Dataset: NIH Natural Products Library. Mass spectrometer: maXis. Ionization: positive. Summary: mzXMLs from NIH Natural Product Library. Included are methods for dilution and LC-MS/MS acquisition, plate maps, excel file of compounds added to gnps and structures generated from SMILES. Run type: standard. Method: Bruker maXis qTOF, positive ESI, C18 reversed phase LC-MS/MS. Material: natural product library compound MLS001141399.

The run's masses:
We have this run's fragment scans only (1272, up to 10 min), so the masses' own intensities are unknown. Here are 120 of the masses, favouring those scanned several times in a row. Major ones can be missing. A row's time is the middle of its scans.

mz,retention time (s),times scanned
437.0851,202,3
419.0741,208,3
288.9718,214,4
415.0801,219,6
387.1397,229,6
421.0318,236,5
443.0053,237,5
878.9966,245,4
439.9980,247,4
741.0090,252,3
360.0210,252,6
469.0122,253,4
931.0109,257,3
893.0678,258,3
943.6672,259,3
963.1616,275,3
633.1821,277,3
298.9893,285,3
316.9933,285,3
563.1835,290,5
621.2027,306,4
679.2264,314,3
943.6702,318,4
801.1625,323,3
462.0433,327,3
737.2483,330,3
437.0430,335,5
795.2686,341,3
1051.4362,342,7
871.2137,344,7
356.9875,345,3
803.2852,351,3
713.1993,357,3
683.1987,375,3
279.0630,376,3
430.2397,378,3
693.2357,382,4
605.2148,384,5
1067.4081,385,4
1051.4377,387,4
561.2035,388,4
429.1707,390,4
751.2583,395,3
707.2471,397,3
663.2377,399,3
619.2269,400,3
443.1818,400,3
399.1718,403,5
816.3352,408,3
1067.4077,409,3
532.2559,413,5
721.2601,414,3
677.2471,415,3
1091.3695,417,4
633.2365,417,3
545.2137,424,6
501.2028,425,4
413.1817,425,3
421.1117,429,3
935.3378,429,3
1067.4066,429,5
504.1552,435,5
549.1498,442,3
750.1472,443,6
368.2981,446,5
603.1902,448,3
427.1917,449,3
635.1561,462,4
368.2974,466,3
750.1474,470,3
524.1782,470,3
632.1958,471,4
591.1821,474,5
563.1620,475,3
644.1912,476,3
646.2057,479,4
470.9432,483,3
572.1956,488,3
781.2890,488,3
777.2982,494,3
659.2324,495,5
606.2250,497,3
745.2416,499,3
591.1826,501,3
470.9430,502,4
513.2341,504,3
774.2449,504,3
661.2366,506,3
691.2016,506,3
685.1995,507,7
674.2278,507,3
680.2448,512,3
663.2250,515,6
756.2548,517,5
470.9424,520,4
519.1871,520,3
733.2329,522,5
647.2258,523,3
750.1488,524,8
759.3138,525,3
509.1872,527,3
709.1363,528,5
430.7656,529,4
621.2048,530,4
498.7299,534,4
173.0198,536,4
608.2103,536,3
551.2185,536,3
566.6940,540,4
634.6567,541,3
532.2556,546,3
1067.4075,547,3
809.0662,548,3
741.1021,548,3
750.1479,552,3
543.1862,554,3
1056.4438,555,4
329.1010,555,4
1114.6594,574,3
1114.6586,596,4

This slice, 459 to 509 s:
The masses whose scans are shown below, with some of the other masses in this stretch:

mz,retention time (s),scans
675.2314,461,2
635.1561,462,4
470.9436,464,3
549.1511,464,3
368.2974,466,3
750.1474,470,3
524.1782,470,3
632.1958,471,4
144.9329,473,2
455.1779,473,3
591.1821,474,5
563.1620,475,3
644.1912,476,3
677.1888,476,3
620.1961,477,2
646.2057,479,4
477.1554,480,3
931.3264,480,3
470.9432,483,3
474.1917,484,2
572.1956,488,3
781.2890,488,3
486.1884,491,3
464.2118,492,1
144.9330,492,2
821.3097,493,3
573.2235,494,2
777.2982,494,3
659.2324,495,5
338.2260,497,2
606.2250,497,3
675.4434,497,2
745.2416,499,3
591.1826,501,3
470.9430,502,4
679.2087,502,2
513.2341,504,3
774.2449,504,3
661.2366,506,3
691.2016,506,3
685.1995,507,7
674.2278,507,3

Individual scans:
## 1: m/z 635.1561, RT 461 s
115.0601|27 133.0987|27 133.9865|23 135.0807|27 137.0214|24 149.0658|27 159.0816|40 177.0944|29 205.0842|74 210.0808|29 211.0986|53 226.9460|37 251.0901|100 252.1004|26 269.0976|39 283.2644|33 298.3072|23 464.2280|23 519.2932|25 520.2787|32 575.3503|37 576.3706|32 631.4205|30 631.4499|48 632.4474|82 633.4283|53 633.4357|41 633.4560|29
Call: Tentative composition C27H32NaO16+.

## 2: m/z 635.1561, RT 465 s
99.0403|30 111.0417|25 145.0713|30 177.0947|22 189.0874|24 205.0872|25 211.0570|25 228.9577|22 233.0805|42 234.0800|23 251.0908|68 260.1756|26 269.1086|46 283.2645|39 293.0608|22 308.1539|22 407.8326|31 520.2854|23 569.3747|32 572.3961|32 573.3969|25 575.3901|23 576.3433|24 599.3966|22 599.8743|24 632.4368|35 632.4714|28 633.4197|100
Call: Tentative composition C27H32NaO16+. Much of the strong signal is not assigned to this ion.

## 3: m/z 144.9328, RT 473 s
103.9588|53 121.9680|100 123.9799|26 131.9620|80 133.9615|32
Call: Likely inorganic or metal-containing ion.

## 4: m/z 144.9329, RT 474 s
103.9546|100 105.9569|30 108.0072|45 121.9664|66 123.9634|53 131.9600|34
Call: Likely inorganic or metal-containing ion.

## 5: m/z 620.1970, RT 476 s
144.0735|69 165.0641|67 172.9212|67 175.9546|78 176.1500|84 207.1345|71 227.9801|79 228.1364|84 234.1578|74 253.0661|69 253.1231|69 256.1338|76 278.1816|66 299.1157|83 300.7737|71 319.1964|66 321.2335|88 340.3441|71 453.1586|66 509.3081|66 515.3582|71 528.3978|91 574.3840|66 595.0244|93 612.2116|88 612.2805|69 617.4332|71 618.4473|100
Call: Tentative composition C27H35NNaO14+. This ion alone may not settle the call.

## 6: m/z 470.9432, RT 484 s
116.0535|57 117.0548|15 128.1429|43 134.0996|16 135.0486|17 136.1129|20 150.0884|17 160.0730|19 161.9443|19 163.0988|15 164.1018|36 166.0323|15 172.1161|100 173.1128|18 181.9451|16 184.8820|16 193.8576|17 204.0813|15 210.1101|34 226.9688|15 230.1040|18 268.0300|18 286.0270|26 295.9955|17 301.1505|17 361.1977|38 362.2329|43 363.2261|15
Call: Fragments with one fitting formula: 128.1429 C8H18N+. Formula: undetermined. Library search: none.

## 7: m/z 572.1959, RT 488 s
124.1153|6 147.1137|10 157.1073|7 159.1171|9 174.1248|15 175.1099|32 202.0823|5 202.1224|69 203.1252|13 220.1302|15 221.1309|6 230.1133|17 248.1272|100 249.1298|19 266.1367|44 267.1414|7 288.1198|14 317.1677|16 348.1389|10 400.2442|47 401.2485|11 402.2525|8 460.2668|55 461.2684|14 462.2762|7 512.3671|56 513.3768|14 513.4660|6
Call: Tentative composition C25H34NO14+. A better scan would help confirm this.
Peak formulas, by exact mass:
m/z 159.1171 C12H15+
m/z 202.1224 C13H16NO+
m/z 248.1272 C14H18NO3+

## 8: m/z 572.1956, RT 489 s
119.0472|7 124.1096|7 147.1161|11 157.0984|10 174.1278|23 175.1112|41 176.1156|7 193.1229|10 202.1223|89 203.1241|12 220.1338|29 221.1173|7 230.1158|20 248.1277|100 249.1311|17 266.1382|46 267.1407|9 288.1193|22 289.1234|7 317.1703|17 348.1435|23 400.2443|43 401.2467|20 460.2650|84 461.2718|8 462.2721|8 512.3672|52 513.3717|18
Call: Tentative composition C25H34NO14+. A better scan would help confirm this.
Peak formulas, by exact mass:
m/z 147.1161 C11H15+
m/z 174.1278 C12H16N+
m/z 175.1112 C12H15O+
m/z 193.1229 C12H17O2+
m/z 202.1223 C13H16NO+
m/z 220.1338 C13H18NO2+
m/z 221.1173 C13H17O3+
m/z 248.1277 C14H18NO3+
m/z 266.1382 C14H20NO4+
m/z 348.1435 C18H22NO6+

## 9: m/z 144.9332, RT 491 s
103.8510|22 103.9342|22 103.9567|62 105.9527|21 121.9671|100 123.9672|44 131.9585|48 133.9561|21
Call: Likely inorganic or metal-containing ion.

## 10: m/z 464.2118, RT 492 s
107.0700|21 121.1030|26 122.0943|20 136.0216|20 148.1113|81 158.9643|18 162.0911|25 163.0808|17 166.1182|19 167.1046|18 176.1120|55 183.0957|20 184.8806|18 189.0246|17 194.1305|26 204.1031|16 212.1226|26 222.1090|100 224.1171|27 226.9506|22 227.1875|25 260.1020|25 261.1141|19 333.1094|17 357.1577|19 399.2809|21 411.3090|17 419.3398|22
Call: Fragments with one fitting formula: 121.1030 C9H13+, 107.0700 C4H11O3+. Formula: undetermined. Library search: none.

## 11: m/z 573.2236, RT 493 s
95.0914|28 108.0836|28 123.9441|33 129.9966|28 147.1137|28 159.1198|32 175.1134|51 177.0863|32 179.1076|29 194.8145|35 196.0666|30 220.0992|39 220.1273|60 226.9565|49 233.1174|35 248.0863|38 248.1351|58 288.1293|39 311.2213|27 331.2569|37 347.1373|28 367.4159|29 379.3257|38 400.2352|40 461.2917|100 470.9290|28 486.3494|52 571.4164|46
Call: Tentative formulas, best first: C28H37N4O5S2+, score 0.09. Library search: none.

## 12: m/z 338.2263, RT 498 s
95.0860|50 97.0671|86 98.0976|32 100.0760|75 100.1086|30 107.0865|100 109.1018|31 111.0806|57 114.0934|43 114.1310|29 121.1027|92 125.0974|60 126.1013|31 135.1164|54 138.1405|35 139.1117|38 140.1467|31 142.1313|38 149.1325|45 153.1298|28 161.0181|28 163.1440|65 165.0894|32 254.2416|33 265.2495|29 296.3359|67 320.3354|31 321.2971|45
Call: Fragments with one fitting formula: 121.1027 C9H13+, 114.0934 C6H12NO+, 107.0865 C8H11+, 98.0976 C6H12N+. Formula: undetermined. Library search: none.

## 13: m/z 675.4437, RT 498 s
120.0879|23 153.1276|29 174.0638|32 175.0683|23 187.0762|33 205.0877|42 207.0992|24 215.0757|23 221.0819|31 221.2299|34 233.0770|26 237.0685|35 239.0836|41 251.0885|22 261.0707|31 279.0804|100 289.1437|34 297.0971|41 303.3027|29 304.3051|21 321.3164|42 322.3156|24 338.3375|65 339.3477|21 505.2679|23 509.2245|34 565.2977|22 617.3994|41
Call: Formula: undetermined. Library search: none.

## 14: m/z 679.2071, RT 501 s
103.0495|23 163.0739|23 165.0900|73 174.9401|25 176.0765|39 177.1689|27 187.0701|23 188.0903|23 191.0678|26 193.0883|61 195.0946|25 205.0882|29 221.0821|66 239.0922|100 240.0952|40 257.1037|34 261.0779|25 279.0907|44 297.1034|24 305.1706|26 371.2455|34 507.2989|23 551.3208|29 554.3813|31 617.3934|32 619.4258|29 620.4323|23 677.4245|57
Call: Formula: undetermined. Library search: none.

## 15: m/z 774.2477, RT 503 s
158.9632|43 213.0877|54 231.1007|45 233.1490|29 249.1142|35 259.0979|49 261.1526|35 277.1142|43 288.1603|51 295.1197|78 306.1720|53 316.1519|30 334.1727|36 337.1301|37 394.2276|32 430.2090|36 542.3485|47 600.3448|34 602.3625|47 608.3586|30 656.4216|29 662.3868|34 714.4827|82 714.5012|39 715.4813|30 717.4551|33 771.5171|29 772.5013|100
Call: Tentative composition C33H44NO20+. A better scan would help confirm this.
Peak formulas, by exact mass:
m/z 231.1007 C14H15O3+
m/z 249.1142 C14H17O4+
m/z 259.0979 C15H15O4+
m/z 288.1603 C17H22NO3+
m/z 295.1197 C15H19O6+
m/z 306.1720 C17H24NO4+
m/z 337.1301 C17H21O7+
m/z 394.2276 C21H32NO6+
m/z 430.2090 C20H32NO9+

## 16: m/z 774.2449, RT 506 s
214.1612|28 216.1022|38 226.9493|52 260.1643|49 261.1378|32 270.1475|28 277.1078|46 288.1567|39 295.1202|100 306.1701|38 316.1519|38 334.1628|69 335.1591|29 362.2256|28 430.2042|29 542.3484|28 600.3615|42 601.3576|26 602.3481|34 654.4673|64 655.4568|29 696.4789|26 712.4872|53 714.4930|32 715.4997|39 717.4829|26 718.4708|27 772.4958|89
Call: Tentative composition C33H44NO20+. A better scan would help confirm this.
Peak formulas, by exact mass:
m/z 214.1612 C15H20N+
m/z 216.1022 C13H14NO2+
m/z 260.1643 C16H22NO2+
m/z 270.1475 C17H20NO2+
m/z 277.1078 C15H17O5+
m/z 295.1202 C15H19O6+
m/z 306.1701 C17H24NO4+

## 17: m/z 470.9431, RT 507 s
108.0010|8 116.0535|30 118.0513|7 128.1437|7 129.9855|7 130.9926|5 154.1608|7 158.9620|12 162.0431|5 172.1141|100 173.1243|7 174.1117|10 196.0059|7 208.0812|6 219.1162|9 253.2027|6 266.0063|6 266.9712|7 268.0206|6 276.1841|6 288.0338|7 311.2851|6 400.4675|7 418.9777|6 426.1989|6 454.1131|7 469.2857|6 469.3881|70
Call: Fragments with one fitting formula: 154.1608 C10H20N+, 128.1437 C8H18N+. Formula: undetermined. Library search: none.

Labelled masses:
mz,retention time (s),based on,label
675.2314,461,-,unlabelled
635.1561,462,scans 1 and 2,tentatively C27H32NaO16+
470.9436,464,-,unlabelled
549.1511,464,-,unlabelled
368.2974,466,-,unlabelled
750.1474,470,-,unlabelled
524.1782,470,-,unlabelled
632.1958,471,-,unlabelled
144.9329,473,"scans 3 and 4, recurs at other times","probably an inorganic or metal-containing ion (perhaps background, or a peak's tail)"
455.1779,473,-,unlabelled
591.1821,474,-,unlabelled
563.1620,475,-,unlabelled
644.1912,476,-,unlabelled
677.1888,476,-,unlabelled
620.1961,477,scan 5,tentatively C27H35NNaO14+
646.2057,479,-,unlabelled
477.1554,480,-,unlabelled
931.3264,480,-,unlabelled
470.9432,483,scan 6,unlabelled
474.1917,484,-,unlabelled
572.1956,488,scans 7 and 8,tentatively C25H34NO14+
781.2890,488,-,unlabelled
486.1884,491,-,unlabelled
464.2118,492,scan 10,unlabelled
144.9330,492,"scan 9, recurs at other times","probably an inorganic or metal-containing ion (perhaps background, or a peak's tail)"
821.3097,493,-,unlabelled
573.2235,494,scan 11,unlabelled
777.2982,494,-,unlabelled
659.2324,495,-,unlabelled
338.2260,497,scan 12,unlabelled
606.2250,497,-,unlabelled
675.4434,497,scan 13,unlabelled
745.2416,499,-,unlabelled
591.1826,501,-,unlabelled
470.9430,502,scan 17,unlabelled
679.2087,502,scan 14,unlabelled
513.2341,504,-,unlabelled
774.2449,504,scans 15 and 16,tentatively C33H44NO20+
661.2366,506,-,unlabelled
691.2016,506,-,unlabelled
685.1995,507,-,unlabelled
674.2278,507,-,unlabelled